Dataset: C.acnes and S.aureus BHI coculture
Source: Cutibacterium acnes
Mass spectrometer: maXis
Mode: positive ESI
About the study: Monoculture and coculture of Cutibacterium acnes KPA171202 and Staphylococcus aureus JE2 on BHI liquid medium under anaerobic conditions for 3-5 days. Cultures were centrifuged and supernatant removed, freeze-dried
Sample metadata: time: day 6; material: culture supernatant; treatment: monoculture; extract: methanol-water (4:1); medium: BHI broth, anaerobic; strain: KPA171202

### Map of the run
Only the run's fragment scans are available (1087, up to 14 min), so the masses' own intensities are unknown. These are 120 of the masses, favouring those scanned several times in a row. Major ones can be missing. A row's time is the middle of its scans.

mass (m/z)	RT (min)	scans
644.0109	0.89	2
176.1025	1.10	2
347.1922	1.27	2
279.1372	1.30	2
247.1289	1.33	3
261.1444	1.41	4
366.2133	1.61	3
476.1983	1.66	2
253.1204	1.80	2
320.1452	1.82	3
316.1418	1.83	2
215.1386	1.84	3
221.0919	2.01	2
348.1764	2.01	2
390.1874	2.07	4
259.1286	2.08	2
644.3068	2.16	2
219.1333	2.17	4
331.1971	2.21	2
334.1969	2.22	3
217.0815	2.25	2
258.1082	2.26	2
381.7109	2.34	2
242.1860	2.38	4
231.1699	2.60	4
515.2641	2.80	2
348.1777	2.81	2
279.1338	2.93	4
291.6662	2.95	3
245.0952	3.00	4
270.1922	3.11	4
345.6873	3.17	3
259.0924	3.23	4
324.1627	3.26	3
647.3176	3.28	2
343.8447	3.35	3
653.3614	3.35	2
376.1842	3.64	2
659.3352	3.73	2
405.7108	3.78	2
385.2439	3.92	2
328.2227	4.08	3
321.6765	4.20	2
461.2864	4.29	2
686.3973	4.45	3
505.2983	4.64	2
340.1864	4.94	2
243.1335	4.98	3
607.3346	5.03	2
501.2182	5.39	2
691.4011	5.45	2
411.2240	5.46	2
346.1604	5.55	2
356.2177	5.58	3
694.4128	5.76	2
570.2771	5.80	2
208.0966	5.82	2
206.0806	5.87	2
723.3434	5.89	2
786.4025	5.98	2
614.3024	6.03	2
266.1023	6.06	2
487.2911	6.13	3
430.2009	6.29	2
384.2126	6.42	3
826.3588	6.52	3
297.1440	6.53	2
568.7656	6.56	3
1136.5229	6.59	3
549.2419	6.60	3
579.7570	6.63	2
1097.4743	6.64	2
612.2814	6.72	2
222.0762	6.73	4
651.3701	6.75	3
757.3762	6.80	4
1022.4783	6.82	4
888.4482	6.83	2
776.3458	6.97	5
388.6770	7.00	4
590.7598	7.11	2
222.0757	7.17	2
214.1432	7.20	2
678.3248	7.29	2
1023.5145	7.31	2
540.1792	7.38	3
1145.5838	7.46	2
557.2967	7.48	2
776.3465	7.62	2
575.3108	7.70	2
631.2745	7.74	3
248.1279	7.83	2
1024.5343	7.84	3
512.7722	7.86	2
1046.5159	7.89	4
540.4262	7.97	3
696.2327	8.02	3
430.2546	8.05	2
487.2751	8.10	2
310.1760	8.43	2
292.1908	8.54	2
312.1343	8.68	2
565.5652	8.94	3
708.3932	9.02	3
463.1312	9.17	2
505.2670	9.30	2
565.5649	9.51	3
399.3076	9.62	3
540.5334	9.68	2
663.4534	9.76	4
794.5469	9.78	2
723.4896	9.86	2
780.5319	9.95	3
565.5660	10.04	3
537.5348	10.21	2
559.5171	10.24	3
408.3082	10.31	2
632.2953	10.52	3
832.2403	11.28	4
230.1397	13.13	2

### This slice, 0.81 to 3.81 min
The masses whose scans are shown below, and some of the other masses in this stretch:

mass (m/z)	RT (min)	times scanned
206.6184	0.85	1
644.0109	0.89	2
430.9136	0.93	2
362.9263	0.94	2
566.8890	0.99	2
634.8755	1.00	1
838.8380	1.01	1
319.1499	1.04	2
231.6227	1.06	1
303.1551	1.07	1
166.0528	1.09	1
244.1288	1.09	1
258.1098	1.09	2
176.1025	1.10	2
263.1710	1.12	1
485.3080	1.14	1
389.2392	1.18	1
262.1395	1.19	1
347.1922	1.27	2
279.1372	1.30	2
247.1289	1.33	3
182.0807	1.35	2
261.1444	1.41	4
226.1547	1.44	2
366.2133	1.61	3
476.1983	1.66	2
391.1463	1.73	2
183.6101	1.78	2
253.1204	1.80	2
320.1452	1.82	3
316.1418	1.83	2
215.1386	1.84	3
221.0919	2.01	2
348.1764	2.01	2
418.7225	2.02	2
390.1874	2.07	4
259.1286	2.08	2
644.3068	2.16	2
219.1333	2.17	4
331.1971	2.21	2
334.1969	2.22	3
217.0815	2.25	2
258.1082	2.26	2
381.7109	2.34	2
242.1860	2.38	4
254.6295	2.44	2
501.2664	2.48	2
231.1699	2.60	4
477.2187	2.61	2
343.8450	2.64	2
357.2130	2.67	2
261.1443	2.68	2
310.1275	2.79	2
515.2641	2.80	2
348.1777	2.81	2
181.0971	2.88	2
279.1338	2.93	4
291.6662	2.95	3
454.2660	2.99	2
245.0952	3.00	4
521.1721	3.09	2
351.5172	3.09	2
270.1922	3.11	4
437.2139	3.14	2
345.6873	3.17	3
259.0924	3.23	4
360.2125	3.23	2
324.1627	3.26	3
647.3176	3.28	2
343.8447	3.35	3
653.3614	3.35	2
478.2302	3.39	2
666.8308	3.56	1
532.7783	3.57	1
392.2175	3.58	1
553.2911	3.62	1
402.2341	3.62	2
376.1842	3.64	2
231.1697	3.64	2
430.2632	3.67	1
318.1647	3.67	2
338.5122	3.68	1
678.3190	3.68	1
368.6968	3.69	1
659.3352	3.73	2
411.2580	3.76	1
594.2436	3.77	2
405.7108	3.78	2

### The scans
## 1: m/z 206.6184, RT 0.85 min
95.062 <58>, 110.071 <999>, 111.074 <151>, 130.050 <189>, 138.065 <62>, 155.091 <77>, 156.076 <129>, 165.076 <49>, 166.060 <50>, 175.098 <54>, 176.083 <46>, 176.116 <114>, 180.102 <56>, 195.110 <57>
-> No confident match or formula.

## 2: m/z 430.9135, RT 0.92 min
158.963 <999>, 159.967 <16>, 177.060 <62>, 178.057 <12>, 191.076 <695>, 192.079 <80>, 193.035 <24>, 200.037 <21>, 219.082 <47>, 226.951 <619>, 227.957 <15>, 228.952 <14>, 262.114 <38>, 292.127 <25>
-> Reads as salt cluster ion. Estimated probability 0.95.

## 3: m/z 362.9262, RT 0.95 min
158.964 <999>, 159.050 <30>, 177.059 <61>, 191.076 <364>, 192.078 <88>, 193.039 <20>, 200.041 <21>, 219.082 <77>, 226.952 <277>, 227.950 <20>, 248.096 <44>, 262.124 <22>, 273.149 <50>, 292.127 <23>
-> Reads as salt cluster ion. Estimated probability 0.96.

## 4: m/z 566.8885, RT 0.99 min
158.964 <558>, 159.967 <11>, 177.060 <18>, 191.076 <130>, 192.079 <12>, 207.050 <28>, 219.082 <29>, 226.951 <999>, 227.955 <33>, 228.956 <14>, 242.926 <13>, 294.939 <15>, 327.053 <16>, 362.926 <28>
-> Reads as salt cluster ion. Estimated probability 0.80.

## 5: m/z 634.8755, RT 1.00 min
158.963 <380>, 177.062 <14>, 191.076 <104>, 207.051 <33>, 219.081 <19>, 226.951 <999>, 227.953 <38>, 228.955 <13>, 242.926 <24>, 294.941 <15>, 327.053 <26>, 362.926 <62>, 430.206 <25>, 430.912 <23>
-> Reads as salt cluster ion. Estimated probability 0.80.

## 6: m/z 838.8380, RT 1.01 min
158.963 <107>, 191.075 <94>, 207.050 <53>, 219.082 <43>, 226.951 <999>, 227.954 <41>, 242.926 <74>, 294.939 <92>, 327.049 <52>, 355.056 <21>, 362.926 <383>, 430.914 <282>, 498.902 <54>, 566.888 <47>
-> Reads as salt cluster ion. Estimated probability 0.89.

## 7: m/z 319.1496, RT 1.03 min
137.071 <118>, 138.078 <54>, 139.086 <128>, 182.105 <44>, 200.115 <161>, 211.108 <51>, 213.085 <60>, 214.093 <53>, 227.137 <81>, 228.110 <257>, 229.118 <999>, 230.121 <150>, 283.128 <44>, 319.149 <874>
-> Losses from the precursor: C6H12O6 to 139.086. Ranked ion formulas (unconfirmed): C13H23N2O7+, score 0.86. Top candidate: [M+H]+ of C13H22N2O7. If C13H23N2O7+: fragments: 283.128 C13H19N2O5+, 229.118 C10H17N2O4+, 227.137 C11H19N2O3+, 213.085 C9H13N2O4+, 139.086 C7H11N2O+, 137.071 C7H9N2O+.

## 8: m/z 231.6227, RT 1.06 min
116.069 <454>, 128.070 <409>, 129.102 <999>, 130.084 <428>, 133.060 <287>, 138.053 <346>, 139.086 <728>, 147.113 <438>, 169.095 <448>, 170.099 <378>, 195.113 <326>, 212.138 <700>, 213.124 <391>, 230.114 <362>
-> Unassigned.

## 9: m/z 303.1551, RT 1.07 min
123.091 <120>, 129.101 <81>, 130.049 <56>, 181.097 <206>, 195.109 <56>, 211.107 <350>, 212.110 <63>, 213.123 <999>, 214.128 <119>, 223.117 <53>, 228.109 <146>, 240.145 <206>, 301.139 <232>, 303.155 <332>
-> Losses from the precursor: C6H12O6 to 123.091. Fragments with one fitting formula: 130.049 C5H8NO3+, 123.091 C7H11N2+. Ranked ion formulas (unconfirmed): C13H23N2O6+, score 0.11.

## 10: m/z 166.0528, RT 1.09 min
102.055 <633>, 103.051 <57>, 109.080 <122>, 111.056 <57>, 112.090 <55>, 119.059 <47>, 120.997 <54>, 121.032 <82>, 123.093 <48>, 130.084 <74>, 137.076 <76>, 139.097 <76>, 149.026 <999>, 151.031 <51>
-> Likely formula C5H11NO3S ([M+H]+, ion C5H12NO3S+). This spectrum alone may not be enough to confirm it. Estimated probability 0.70.
Peaks:
102.055: C4H8NO2+ loss of CH4OS
121.032: C4H9O2S+ loss of CH3NO
149.026: C5H9O3S+ loss of NH3
Possible structures for C5H11NO3S [M+H]+ (probability):
Methionine sulfoxide, C[S+]([O-])CCC(N)C(=O)O: 0.38
none of these: 0.62

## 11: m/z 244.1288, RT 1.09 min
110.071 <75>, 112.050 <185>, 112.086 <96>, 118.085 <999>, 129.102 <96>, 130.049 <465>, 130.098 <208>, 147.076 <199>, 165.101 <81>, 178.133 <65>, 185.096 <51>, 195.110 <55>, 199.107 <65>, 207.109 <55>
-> [M+H]+ of C10H17N3O4; probably Pro-Gln, NC(=O)CCC(NC(=O)C1CCCN1)C(=O)O or a near isomer. Estimated probability 0.74. Likely class: Carboxylic acids and derivatives.
Peaks:
110.071: C5H8N3+ loss of C5H10O4
112.050: C4H6N3O+ loss of C6H12O3
112.086: C5H10N3+ loss of C5H8O4
118.085: C5H12NO2+ loss of C5H6N2O2
129.102: C6H13N2O+ loss of C4H5NO3
130.049: C5H8NO3+ loss of C5H10N2O
130.098: C5H12N3O+ loss of C5H6O3
147.076: C5H11N2O3+ loss of C5H7NO
165.101: C9H13N2O+ loss of CH5NO3
199.107: C9H15N2O3+ loss of CH3NO
Possible structures for C10H17N3O4 [M+H]+ (probability):
Pro-Gln, NC(=O)CCC(NC(=O)C1CCCN1)C(=O)O: 0.44
none of these: 0.56

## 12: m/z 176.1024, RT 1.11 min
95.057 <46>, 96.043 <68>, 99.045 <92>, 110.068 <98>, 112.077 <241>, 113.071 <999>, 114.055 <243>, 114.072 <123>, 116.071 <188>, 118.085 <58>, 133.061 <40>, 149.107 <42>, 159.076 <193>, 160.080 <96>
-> Best ion formula, uncertain: C6H14N3O3+. This ion alone may not settle the call. Estimated probability 0.70.
Peaks:
113.071: C5H9N2O+ loss of CH5NO2
114.055: C5H8NO2+ loss of CH6N2O
116.071: C5H10NO2+ loss of CH4N2O
118.085: C5H12NO2+ loss of CH2N2O
133.061: C4H9N2O3+ loss of C2H5N
159.076: C6H11N2O3+ loss of NH3

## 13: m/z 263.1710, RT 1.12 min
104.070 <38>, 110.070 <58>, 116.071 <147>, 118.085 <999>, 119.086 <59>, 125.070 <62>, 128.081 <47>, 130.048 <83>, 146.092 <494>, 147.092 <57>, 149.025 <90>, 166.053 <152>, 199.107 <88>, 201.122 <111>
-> Best ion formula, uncertain: C10H23N4O4+. Estimated probability 0.56.
Peaks:
110.070: C5H8N3+
116.071: C5H10NO2+ loss of C5H13N3O2
118.085: C5H12NO2+ loss of C5H11N3O2
125.070: C6H9N2O+
128.081: C5H10N3O+ loss of C5H13NO3
130.048: C5H8NO3+ loss of C5H15N3O
146.092: C5H12N3O2+ loss of C5H11NO2
147.092: C9H11N2+
199.107: C9H15N2O3+
201.122: C9H17N2O3+ loss of CH6N2O

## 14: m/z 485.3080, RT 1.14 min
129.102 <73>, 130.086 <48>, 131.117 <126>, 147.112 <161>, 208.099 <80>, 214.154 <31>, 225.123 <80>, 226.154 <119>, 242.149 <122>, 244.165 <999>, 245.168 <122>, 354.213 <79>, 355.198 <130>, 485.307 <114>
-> Likely formula C22H40N6O6 ([M+H]+, ion C22H41N6O6+). Estimated probability 0.76.
Peaks:
129.102: C6H13N2O+
130.086: C6H12NO2+
131.117: C6H15N2O+
147.112: C6H15N2O2+
225.123: C11H17N2O3+
226.154: C11H20N3O2+
242.149: C11H20N3O3+
244.165: C11H22N3O3+
485.307: C22H41N6O6+ (precursor)

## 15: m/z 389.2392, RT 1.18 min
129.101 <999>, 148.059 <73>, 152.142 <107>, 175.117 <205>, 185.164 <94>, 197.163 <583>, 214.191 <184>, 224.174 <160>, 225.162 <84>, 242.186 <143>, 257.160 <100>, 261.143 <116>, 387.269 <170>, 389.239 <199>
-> Likely formula C17H32N4O6 ([M+H]+, ion C17H33N4O6+). Estimated probability 0.99. Likely class: Polypeptides.
Peaks:
129.101: C6H13N2O+
148.059: C5H10NO4+
152.142: C10H18N+
175.117: C6H15N4O2+
185.164: C10H21N2O+
197.163: C11H21N2O+ loss of C6H12N2O5
214.191: C11H24N3O+ loss of C6H9NO5
224.174: C12H22N3O+ loss of C5H11NO5
242.186: C12H24N3O2+ loss of C5H9NO4
257.160: C11H21N4O3+ loss of C6H12O3
261.143: C11H21N2O5+ loss of C6H12N2O
389.239: C17H33N4O6+ (precursor)
Possible structures for C17H32N4O6 [M+H]+ (probability):
Lys-Leu-Glu, CC(C)CC(NC(=O)C(N)CCCCN)C(=O)NC(CCC(=O)O)C(=O)O: 0.08
Lys-Ile-Glu, CCC(C)C(NC(=O)C(N)CCCCN)C(=O)NC(CCC(=O)O)C(=O)O: 0.06
none of these: 0.86

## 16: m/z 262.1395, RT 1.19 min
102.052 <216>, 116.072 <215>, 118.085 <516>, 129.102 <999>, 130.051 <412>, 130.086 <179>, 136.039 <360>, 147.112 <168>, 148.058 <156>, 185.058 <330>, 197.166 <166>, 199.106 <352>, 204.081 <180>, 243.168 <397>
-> Likely formula C10H19N3O5 ([M+H]+, ion C10H20N3O5+). This scan alone may not settle the call. Estimated probability 0.83.
Peaks:
118.085: C5H12NO2+ loss of C5H8N2O3
129.102: C6H13N2O+ loss of C4H7NO4
130.051: C8H6N2+•
130.086: C6H12NO2+ loss of C4H8N2O3
136.039: C7H6NO2+
147.112: C6H15N2O2+ loss of C4H5NO3
199.106: C9H15N2O3+ loss of CH5NO2

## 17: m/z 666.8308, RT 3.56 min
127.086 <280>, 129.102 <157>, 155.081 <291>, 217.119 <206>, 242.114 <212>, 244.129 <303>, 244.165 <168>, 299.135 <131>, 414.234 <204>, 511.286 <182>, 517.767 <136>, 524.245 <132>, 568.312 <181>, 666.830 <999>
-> Fragments with one fitting formula: 155.081 C7H11N2O2+, 129.102 C6H13N2O+, 127.086 C6H11N2O+.

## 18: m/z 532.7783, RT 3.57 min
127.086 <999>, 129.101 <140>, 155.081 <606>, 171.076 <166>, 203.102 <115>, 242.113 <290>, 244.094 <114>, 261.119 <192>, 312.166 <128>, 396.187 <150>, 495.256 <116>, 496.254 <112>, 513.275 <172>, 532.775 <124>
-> Fragments with one fitting formula: 171.076 C7H11N2O3+, 129.101 C6H13N2O+, 127.086 C6H11N2O+.

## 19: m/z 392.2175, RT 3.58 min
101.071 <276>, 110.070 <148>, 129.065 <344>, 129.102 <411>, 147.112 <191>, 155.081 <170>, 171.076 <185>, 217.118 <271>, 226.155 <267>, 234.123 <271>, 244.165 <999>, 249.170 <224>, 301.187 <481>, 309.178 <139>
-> Fragments with one fitting formula: 155.081 C7H11N2O2+, 147.112 C6H15N2O2+, 129.102 C6H13N2O+, 129.065 C5H9N2O2+, 110.070 C5H8N3+, 101.071 C4H9N2O+. Ranked ion formulas (unconfirmed): C20H30N3O5+, score 0.43.

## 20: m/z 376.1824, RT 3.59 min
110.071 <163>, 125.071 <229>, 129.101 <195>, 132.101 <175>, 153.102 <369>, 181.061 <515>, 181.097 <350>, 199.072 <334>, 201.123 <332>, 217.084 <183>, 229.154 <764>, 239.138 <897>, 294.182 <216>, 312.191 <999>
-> Fragments with one fitting formula: 153.102 C8H13N2O+, 132.101 C6H14NO2+, 125.071 C6H9N2O+, 110.071 C5H8N3+. Often a marker: 110.071 (histidine immonium); isomers are possible.

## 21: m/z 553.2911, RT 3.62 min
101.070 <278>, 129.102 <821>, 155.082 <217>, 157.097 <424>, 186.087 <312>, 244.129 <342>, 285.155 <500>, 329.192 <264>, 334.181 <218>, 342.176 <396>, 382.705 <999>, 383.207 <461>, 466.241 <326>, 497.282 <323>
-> Fragments with one fitting formula: 157.097 C7H13N2O2+, 129.102 C6H13N2O+, 101.070 C4H9N2O+.

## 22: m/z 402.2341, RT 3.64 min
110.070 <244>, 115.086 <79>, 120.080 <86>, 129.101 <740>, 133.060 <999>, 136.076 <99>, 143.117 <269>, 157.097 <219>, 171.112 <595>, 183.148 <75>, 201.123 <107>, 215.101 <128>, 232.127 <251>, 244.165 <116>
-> Likely formula C17H31N5O6 ([M+H]+, ion C17H32N5O6+). Estimated probability 0.87.
Peaks:
115.086: C5H11N2O+
120.080: C8H10N+
129.101: C6H13N2O+
133.060: C4H9N2O3+
136.076: C8H10NO+
143.117: C7H15N2O+
157.097: C7H13N2O2+
171.112: C8H15N2O2+
183.148: C10H19N2O+
201.123: C9H17N2O3+
215.101: C9H15N2O4+ loss of C8H17N3O2
232.127: C9H18N3O4+ loss of C8H14N2O2
244.165: C11H22N3O3+ loss of C6H10N2O3

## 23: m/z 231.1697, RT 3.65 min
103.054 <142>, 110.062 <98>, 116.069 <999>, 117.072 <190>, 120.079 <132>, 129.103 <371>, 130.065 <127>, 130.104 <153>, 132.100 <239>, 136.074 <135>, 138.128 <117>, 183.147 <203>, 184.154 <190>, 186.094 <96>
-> Best ion formula, uncertain: C11H23N2O3+.

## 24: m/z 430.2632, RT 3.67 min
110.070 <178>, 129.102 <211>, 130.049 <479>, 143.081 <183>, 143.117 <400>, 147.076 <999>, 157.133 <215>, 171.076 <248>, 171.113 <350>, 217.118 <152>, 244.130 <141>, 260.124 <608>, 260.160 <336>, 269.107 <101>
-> Fragments with one fitting formula: 171.076 C7H11N2O3+, 157.133 C8H17N2O+, 147.076 C5H11N2O3+, 143.117 C7H15N2O+, 143.081 C6H11N2O2+, 130.049 C5H8NO3+, 129.102 C6H13N2O+, 110.070 C5H8N3+. Often a marker: 110.070 (histidine immonium); isomers are possible.

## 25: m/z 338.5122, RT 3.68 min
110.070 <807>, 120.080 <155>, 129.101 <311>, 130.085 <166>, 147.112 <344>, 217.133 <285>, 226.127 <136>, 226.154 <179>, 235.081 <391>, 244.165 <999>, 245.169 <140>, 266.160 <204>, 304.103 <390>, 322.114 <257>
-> Fragments with one fitting formula: 120.080 C8H10N+, 110.070 C5H8N3+. Often a marker: 120.080 (phenylalanine immonium), 110.070 (histidine immonium); isomers are possible.

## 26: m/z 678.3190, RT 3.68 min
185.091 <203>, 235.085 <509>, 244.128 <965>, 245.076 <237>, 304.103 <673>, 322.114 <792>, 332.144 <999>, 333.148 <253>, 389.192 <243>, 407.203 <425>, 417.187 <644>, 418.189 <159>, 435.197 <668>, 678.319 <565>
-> Best ion formula, uncertain: C29H44N9O10+. Estimated probability 0.51.
Peaks:
185.091: C8H13N2O3+
235.085: C15H11N2O+
678.319: C29H44N9O10+ (precursor)

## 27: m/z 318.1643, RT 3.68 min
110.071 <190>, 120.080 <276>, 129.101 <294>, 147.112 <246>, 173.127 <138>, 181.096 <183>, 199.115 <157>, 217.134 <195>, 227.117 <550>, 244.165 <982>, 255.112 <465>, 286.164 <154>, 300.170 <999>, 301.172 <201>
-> Fragments with one fitting formula: 147.112 C6H15N2O2+, 120.080 C8H10N+, 110.071 C5H8N3+. Often a marker: 120.080 (phenylalanine immonium), 110.071 (histidine immonium); isomers are possible.

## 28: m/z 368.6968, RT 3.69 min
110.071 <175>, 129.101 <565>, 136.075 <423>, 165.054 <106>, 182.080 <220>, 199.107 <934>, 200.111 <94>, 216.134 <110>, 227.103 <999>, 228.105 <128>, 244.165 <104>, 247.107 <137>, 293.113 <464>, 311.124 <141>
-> Fragments with one fitting formula: 136.075 C8H10NO+, 110.071 C5H8N3+. Often a marker: 136.075 (tyrosine immonium), 110.071 (histidine immonium); isomers are possible.

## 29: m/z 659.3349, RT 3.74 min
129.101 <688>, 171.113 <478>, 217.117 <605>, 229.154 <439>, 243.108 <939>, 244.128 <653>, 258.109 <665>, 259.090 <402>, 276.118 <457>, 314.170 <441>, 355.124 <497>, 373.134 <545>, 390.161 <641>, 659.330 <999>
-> Likely formula C27H46N8O11 ([M+H]+, ion C27H47N8O11+). This scan alone may not settle the call. Estimated probability 0.83.
Peaks:
129.101: C6H13N2O+
171.113: C8H15N2O2+
217.117: C9H17N2O4+
229.154: C11H21N2O3+
258.109: C11H12N7O+
259.090: C10H15N2O6+
373.134: C14H21N4O8+
390.161: C14H24N5O8+
Possible structures for C27H46N8O11 [M+H]+ (probability):
CCC(C)C(N)C(=O)NCC(=O)NC(C(=O)NC(CC(N)=O)C(=O)NC(CCC(N)=O)C(=O)NC(CCC(=O)O)C(=O)O)C(C)C (in silico): 0.13
none of these: 0.87

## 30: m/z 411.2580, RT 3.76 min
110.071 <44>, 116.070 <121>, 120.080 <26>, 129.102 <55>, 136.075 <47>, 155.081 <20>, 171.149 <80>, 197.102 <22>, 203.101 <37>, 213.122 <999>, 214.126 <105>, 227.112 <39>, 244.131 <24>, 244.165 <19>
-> [M+H]+ of C20H34N4O5; a weak lead is CC(C)C(N)C(=O)NC(C(=O)N1CCCC1C(=O)N1CCCC1C(=O)O)C(C)C or something close to it. Estimated probability 0.62. Likely class: Polypeptides.
Peaks:
110.071: C5H8N3+
116.070: C5H10NO2+
129.102: C6H13N2O+
136.075: C8H10NO+
171.149: C9H19N2O+
213.122: C10H17N2O3+ loss of C10H18N2O2

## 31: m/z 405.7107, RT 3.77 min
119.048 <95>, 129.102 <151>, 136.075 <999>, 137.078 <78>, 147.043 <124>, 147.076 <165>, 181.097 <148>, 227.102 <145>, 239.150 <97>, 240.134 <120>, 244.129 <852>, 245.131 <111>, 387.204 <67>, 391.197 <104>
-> Fragments with one fitting formula: 147.076 C5H11N2O3+, 136.075 C8H10NO+, 129.102 C6H13N2O+. Often a marker: 136.075 (tyrosine immonium); isomers are possible.

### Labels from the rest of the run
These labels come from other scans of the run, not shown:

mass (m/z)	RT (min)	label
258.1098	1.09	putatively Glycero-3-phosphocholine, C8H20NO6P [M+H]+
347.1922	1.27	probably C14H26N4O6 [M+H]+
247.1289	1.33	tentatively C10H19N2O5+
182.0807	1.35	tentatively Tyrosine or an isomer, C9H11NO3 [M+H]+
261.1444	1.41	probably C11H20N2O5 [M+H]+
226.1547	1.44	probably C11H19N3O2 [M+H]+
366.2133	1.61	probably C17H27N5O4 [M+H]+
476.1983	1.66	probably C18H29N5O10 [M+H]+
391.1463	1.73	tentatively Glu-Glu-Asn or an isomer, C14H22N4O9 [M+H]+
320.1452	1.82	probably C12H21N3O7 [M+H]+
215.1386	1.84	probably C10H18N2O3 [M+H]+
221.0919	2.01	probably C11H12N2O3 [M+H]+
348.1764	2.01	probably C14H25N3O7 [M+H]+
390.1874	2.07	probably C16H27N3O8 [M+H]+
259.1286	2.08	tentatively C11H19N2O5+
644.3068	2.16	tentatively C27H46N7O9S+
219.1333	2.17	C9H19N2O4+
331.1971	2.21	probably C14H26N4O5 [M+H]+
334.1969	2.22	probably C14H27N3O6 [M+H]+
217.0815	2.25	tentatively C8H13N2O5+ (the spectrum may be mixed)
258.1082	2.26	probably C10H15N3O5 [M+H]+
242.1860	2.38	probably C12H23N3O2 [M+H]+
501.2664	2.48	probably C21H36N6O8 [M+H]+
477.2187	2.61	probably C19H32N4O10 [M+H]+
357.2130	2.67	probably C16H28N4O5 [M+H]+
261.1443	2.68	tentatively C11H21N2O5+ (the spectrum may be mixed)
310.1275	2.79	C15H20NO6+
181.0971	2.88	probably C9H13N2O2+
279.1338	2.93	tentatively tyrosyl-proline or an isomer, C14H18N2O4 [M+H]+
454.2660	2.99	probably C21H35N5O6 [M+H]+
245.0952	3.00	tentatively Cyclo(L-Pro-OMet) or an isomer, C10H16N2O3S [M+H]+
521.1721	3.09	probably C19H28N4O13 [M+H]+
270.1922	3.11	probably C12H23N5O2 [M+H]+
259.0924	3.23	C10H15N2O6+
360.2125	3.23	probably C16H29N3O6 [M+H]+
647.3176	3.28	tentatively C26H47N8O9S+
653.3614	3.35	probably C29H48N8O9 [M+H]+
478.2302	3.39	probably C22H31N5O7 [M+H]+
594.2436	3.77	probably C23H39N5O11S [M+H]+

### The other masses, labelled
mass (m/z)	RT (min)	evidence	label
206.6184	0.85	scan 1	unknown
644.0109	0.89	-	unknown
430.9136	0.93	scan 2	probably a salt cluster ion
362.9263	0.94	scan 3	probably a salt cluster ion
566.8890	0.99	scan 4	probably a salt cluster ion
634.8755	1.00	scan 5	probably a salt cluster ion
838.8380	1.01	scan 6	probably a salt cluster ion
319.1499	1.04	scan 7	unknown
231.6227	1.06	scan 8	unknown
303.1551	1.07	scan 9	unknown
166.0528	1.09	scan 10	probably C5H11NO3S [M+H]+
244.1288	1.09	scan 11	likely Pro-Gln or an isomer, C10H17N3O4 [M+H]+
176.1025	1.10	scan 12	tentatively C6H14N3O3+
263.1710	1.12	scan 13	tentatively C10H23N4O4+
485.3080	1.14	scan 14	probably C22H40N6O6 [M+H]+
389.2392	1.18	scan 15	probably C17H32N4O6 [M+H]+
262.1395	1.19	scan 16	probably C10H19N3O5 [M+H]+
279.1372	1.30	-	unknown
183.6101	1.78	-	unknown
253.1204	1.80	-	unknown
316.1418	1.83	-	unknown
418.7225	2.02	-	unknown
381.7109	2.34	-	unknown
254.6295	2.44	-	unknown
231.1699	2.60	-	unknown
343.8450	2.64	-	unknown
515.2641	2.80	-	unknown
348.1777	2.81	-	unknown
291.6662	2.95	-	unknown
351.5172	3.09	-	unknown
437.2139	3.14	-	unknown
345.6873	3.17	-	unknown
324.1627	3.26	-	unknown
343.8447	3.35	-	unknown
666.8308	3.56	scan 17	unknown
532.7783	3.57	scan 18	unknown
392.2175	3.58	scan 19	unknown
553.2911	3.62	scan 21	unknown
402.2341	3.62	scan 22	probably C17H31N5O6 [M+H]+
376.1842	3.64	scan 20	unknown
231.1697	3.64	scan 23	tentatively C11H23N2O3+
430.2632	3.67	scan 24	unknown
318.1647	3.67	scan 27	unknown
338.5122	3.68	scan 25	unknown
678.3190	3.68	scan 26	tentatively C29H44N9O10+
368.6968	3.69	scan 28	unknown
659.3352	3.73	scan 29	probably C27H46N8O11 [M+H]+
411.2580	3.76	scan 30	tentatively CC(C)C(N)C(=O)NC(C(=O)N1CCCC1C(=O)N1CCCC1C(=O)O)C(C)C or an isomer, C20H34N4O5 [M+H]+
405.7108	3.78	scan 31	unknown